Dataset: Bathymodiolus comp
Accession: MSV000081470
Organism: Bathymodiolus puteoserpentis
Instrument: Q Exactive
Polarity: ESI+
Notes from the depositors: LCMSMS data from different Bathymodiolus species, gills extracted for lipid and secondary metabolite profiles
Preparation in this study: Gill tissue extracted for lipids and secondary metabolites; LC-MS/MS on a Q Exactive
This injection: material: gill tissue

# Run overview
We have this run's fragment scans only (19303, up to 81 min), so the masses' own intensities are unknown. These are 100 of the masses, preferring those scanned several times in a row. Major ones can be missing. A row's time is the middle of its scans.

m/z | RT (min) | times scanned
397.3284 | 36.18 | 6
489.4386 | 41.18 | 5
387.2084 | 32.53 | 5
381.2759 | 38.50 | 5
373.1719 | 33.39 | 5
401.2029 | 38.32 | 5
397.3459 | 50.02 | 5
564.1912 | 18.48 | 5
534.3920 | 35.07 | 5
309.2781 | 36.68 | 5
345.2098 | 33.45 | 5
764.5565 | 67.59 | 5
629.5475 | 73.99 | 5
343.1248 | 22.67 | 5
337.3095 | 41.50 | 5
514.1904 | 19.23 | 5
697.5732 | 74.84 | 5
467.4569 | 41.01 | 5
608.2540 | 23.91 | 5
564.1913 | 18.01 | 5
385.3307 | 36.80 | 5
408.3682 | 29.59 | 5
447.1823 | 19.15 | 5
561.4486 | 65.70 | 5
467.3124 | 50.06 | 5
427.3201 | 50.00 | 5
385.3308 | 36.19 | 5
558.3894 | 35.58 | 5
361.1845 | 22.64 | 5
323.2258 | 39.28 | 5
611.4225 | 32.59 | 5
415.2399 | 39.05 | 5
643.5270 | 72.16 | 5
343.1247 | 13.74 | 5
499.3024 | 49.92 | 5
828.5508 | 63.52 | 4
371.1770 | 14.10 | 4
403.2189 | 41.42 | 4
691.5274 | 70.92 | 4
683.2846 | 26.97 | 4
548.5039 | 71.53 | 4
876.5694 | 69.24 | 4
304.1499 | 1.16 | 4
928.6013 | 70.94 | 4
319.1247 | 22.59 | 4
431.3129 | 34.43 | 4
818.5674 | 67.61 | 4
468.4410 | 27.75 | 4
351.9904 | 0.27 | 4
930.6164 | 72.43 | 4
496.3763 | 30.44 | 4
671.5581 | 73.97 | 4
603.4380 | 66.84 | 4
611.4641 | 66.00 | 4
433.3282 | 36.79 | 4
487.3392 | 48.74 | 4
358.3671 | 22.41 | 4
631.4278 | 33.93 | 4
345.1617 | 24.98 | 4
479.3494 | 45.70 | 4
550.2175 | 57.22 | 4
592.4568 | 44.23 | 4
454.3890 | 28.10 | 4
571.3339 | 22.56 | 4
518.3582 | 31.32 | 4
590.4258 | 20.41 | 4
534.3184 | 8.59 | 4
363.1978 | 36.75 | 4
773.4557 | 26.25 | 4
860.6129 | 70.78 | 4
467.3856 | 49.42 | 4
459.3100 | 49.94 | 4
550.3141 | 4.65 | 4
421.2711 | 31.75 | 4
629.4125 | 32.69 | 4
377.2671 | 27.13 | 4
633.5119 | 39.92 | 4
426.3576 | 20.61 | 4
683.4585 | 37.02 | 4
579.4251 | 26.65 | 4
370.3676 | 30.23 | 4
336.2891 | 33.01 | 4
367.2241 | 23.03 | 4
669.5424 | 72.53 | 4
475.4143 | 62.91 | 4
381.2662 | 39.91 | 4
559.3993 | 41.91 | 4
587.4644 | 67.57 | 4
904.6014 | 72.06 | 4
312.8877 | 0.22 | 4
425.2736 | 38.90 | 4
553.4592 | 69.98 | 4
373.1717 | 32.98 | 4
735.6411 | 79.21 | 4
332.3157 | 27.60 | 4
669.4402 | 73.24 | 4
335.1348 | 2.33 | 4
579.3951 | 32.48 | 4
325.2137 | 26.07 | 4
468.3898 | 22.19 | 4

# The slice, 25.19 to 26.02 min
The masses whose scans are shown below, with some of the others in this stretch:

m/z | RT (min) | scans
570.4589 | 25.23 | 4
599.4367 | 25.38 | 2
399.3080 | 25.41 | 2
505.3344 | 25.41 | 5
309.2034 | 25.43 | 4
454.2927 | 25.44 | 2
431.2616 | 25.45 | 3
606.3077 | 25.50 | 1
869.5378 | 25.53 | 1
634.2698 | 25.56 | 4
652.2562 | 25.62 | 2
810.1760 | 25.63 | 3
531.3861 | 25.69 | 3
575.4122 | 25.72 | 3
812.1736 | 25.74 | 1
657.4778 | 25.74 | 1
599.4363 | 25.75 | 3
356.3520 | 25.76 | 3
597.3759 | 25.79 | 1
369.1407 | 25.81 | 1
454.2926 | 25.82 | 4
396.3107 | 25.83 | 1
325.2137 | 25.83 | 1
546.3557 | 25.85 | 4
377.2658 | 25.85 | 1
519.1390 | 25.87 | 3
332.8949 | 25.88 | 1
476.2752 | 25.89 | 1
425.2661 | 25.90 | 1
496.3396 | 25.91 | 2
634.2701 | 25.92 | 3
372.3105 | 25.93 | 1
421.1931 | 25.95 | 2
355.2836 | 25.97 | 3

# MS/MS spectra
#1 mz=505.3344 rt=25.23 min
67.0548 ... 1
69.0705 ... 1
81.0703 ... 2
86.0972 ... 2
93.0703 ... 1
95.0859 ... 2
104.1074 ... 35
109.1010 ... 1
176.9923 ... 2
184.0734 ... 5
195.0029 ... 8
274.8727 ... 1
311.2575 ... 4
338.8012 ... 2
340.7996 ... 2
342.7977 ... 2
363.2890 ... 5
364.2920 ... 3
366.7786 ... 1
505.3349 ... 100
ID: The ion is C24H50NaO9+. This ion alone may not settle the call.

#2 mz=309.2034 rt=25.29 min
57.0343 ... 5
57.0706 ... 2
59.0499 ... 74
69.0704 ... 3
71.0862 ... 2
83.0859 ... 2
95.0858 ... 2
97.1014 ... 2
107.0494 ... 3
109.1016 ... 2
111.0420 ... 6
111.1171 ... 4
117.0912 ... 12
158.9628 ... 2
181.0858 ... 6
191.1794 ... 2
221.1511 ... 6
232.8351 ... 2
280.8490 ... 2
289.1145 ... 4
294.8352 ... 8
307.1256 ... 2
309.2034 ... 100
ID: Tentatively 2,2,4-Trimethyl-1,3-pentadienol diisobutyrate, CC(C)C(=O)OCC(C)(C)C(OC(=O)C(C)C)C(C)C (C16H30O4, [M+Na]+). Confidence 0.51.
Ranked candidates for C16H30O4 [M+Na]+:
- 2,2,4-Trimethyl-1,3-pentadienol diisobutyrate, CC(C)C(=O)OCC(C)(C)C(OC(=O)C(C)C)C(C)C, p=51%
- other, p=49%
Peak assignments:
- 57.0343 C3H5O+
- 59.0499 C3H7O+
- 69.0704 C5H9+
- 111.0420 C4H8NaO2+
- 111.1171 C8H15+
- 117.0912 C6H13O2+
- 221.1511 C12H22NaO2+ loss of C4H8O2
- 309.2034 C16H30NaO4+ precursor

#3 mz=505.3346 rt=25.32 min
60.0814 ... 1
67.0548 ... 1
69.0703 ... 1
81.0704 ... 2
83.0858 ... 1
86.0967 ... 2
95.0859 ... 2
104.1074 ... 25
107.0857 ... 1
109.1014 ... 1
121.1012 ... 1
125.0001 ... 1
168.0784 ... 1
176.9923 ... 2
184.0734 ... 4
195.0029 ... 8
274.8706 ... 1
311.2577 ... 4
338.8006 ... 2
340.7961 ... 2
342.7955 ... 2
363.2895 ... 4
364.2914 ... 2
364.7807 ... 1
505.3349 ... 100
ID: The ion is C24H50NaO9+. This ion alone may not settle the call.

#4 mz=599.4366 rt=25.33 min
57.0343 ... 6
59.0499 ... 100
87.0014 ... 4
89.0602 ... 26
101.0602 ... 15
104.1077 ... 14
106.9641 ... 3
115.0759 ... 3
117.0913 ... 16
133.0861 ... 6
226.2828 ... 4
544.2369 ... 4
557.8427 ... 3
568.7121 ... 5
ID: [M+H]+ of C30H62O11; a weak lead is CC(O)COC(C)COC(C)COC(C)COC(C)COCC(C)OCC(C)OCC(C)OCC(C)OCC(C)O or something close to it. Confidence 0.52. Likely class: Organooxygen compounds.
Peak assignments:
- 57.0343 C3H5O+
- 59.0499 C3H7O+
- 89.0602 C4H9O2+
- 101.0602 C5H9O2+
- 117.0913 C6H13O2+
- 133.0861 C6H13O3+

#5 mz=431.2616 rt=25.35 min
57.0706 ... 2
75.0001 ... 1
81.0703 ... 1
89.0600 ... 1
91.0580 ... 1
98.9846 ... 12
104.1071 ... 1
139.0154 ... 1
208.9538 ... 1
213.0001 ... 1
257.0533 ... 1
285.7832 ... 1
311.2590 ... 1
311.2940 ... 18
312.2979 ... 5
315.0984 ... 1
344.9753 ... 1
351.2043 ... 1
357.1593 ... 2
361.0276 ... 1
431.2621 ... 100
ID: Tentative composition C20H40NaO8+. This ion alone may not settle the call.

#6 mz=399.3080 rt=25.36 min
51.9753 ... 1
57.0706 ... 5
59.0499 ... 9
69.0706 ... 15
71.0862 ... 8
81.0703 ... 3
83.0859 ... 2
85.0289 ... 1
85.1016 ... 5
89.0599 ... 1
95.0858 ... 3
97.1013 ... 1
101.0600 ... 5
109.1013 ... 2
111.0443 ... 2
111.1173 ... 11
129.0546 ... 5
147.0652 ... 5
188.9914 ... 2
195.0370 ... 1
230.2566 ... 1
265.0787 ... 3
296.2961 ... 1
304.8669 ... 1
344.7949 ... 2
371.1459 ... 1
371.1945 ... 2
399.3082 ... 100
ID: Low-mass fragments fit 129.0546 C6H9O3+, 111.1173 C8H15+, 111.0443 C6H7O2+, 109.1013 C8H13+, 101.0600 C5H9O2+, 97.1013 C7H13+, 95.0858 C7H11+, 89.0599 C4H9O2+, 85.1016 C6H13+, 85.0289 C4H5O2+, 83.0859 C6H11+, 81.0703 C6H9+, 71.0862 C5H11+, 69.0706 C5H9+, 59.0499 C3H7O+, 57.0706 C4H9+. Formula candidates: C21H44NaO5+, score 0.13.

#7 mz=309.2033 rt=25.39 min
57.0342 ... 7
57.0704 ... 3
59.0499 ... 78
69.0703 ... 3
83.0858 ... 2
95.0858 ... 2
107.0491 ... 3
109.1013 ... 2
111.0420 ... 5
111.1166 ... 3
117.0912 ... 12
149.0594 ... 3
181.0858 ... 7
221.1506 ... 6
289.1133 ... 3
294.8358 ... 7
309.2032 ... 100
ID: Tentatively 2,2,4-Trimethyl-1,3-pentadienol diisobutyrate, CC(C)C(=O)OCC(C)(C)C(OC(=O)C(C)C)C(C)C (C16H30O4, [M+Na]+). Confidence 0.52.
Ranked candidates for C16H30O4 [M+Na]+:
- 2,2,4-Trimethyl-1,3-pentadienol diisobutyrate, CC(C)C(=O)OCC(C)(C)C(OC(=O)C(C)C)C(C)C, p=52%
- other, p=48%
Peak assignments:
- 57.0342 C3H5O+
- 59.0499 C3H7O+
- 69.0703 C5H9+
- 111.0420 C4H8NaO2+
- 111.1166 C8H15+
- 117.0912 C6H13O2+
- 309.2032 C16H30NaO4+ precursor

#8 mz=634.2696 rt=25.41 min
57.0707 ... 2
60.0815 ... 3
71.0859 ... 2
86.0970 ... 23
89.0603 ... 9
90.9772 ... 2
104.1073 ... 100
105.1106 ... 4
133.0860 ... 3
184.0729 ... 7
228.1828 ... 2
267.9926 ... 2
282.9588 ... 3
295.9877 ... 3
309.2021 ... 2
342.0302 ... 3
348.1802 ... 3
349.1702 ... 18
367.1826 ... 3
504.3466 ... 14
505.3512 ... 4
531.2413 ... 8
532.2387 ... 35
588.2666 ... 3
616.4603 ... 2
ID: Low-mass fragments fit 104.1073 C5H14NO+, 89.0603 C4H9O2+, 86.0970 C5H12N+.

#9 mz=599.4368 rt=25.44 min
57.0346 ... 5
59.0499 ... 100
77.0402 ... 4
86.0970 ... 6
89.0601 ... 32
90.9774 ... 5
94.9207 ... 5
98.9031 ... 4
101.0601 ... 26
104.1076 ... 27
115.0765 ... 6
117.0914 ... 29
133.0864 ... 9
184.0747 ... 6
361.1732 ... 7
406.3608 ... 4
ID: [M+H]+ of C30H62O11; a weak lead is CC(O)COC(C)COC(C)COC(C)COC(C)COCC(C)OCC(C)OCC(C)OCC(C)OCC(C)O or something close to it. Confidence 0.51. Likely class: Organooxygen compounds.
Peak assignments:
- 57.0346 C3H5O+
- 59.0499 C3H7O+
- 89.0601 C4H9O2+
- 101.0601 C5H9O2+
- 115.0765 C6H11O2+
- 117.0914 C6H13O2+
- 133.0864 C6H13O3+

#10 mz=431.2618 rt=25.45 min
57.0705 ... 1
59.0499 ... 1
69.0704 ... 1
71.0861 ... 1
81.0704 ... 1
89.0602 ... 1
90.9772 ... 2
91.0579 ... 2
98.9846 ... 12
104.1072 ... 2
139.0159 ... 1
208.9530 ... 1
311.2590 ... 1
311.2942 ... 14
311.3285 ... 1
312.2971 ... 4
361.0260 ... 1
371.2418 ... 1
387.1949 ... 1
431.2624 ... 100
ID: Tentative composition C20H40NaO8+. This ion alone may not settle the call.

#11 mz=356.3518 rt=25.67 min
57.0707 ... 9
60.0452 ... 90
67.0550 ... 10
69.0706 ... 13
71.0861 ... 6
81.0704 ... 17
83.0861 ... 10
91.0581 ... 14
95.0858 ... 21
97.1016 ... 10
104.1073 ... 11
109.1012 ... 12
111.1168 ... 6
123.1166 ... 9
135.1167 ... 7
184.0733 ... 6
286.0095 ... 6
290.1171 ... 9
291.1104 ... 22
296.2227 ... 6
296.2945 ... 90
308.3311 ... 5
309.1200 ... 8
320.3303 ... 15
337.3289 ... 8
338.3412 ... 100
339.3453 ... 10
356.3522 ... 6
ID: C22H46NO2+; most likely C22H45NO2 as [M+H]+. No structure assigned.

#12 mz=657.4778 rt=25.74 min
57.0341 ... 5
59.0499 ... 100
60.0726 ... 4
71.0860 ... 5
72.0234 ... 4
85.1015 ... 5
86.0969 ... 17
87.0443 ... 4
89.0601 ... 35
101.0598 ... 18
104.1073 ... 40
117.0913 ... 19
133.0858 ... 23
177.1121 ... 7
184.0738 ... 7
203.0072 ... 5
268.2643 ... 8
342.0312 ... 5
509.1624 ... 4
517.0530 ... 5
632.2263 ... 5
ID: Low-mass fragments fit 117.0913 C6H13O2+, 104.1073 C5H14NO+, 101.0598 C5H9O2+, 89.0601 C4H9O2+, 86.0969 C5H12N+, 57.0341 C3H5O+.

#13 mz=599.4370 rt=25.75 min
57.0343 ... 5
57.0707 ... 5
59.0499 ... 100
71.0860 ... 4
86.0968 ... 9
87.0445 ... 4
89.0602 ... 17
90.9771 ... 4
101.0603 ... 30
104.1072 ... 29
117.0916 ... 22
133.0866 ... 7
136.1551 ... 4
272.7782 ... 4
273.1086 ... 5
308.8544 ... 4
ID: [M+H]+ of C30H62O11; a weak lead is CC(O)COC(C)COC(C)COC(C)COC(C)COCC(C)OCC(C)OCC(C)OCC(C)OCC(C)O or something close to it. Confidence 0.51. Likely class: Organooxygen compounds.
Peak assignments:
- 57.0343 C3H5O+
- 57.0707 C4H9+
- 59.0499 C3H7O+
- 71.0860 C5H11+
- 89.0602 C4H9O2+
- 101.0603 C5H9O2+
- 117.0916 C6H13O2+
- 133.0866 C6H13O3+

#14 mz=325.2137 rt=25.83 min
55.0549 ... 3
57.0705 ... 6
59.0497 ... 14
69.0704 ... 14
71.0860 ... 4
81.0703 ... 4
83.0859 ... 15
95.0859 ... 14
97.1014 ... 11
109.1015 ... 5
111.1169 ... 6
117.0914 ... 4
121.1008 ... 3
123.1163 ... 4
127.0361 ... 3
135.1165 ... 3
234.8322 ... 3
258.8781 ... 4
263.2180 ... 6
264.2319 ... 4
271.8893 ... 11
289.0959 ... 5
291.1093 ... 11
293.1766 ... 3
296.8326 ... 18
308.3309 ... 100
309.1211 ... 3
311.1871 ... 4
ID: Low-mass fragments fit 111.1169 C8H15+, 97.1014 C7H13+, 95.0859 C7H11+, 83.0859 C6H11+, 69.0704 C5H9+, 59.0497 C3H7O+, 57.0705 C4H9+.

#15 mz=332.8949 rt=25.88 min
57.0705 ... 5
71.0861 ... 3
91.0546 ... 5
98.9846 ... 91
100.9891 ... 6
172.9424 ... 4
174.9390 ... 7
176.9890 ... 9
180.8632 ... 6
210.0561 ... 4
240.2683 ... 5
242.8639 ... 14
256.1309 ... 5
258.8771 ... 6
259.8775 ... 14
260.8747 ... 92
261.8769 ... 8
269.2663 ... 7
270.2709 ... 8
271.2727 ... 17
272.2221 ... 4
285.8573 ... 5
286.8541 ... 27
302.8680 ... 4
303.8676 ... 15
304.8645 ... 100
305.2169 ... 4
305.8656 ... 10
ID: Likely inorganic or metal-containing ion. Confidence 0.80.

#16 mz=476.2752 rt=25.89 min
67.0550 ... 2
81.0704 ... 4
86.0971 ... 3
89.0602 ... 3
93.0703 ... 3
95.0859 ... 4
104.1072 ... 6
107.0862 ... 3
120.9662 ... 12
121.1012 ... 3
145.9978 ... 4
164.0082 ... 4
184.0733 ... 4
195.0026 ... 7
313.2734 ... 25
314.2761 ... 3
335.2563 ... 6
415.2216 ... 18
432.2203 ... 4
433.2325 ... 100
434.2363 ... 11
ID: Tentative: LPE 16:0 (C21H44NO7P, [M+Na]+).
Peak assignments:
- 145.9978 C2H6NNaO3P+
- 164.0082 C2H8NNaO4P+
- 195.0026 C3H9NaO6P+
- 335.2563 C19H36NaO3+
- 415.2216 C19H37NaO6P+ loss of C2H7NO
- 433.2325 C19H39NaO7P+ loss of C2H5N

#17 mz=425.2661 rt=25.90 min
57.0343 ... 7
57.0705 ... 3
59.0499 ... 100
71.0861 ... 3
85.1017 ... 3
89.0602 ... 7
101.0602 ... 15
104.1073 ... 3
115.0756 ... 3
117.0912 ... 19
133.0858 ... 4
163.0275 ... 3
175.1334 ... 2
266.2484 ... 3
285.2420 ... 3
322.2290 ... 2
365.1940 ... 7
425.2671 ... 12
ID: Tentative composition C25H38NaO4+. This ion alone may not settle the call. Confidence 0.67.
Peak assignments:
- 57.0343 C3H5O+
- 59.0499 C3H7O+
- 101.0602 C5H9O2+
- 117.0912 C6H13O2+
- 425.2671 C25H38NaO4+ precursor

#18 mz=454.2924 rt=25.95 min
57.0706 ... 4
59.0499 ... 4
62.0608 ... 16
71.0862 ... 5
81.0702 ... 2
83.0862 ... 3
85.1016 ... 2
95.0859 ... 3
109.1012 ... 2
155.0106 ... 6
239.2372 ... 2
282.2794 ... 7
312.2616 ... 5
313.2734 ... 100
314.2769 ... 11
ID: [M+H]+ of LPE 16:0, C21H44NO7P (rule-based lipid annotation).
Peak assignments:
- 59.0499 C3H7O+
- 62.0608 C2H8NO+
- 71.0862 C5H11+
- 155.0106 C3H8O5P+
- 282.2794 C18H36NO+

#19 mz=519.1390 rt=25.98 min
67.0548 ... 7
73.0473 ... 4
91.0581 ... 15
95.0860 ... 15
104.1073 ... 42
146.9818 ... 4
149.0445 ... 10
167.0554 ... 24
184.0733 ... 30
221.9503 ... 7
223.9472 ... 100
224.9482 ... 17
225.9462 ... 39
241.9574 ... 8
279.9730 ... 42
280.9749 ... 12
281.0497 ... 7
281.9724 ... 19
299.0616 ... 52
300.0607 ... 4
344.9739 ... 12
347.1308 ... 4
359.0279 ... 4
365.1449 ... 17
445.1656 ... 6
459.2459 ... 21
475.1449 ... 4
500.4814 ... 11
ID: Likely siloxane background ion. A better scan would help confirm this. Confidence 0.93.

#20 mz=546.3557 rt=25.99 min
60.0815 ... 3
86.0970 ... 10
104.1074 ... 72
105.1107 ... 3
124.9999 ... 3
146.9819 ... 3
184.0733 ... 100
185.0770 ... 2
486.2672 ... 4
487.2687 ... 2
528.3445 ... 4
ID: Likely the lipid LPC 20:3 (C28H52NO7P, [M+H]+). Confidence 0.72.
Peak assignments:
- 86.0970 C5H12N+
- 104.1074 C5H14NO+
- 184.0733 C5H15NO4P+
- 528.3445 C28H51NO6P+ loss of H2O

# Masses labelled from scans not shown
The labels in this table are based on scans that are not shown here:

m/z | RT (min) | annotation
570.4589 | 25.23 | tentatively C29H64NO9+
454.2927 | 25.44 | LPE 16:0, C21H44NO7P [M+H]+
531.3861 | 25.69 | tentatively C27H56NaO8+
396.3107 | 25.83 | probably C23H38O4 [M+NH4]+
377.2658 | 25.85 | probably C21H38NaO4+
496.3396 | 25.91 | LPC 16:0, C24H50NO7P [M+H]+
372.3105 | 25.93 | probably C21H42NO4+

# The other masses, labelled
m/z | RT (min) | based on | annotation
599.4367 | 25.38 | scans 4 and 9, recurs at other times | tentatively CC(O)COC(C)COC(C)COC(C)COC(C)COCC(C)OCC(C)OCC(C)OCC(C)OCC(C)O or an isomer, C30H62O11 [M+H]+, usually a lab contaminant (perhaps background, or a peak's tail)
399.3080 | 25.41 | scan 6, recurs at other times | no label (perhaps background, or a peak's tail)
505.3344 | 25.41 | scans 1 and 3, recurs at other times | probably C24H50NaO9+ (perhaps background, or a peak's tail)
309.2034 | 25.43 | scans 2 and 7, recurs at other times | tentatively 2,2,4-Trimethyl-1,3-pentadienol diisobutyrate, C16H30O4 [M+Na]+, usually a lab contaminant (perhaps background, or a peak's tail)
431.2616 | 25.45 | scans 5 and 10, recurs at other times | tentatively C20H40NaO8+ (perhaps background, or a peak's tail)
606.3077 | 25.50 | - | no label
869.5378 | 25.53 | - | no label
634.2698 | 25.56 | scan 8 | no label
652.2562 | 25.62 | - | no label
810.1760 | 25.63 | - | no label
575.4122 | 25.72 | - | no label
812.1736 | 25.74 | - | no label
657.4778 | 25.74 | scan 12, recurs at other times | no label (perhaps background, or a peak's tail)
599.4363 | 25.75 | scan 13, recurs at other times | tentatively CC(O)COC(C)COC(C)COC(C)COC(C)COCC(C)OCC(C)OCC(C)OCC(C)OCC(C)O or an isomer, C30H62O11 [M+H]+, usually a lab contaminant (perhaps background, or a peak's tail)
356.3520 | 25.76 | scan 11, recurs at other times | probably C22H45NO2 [M+H]+ (perhaps background, or a peak's tail)
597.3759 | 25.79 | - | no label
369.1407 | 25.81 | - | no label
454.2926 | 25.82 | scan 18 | LPE 16:0, C21H44NO7P [M+H]+
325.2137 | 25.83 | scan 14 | no label
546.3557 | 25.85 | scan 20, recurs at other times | likely LPC 20:3, C28H52NO7P [M+H]+ (perhaps background, or a peak's tail)
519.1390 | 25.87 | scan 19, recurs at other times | probably a siloxane background ion (perhaps background, or a peak's tail)
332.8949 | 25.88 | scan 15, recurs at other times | probably an inorganic or metal-containing ion (perhaps background, or a peak's tail)
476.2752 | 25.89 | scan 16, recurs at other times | tentatively LPE 16:0 or an isomer, C21H44NO7P [M+Na]+ (perhaps background, or a peak's tail)
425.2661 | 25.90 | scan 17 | tentatively C25H38NaO4+
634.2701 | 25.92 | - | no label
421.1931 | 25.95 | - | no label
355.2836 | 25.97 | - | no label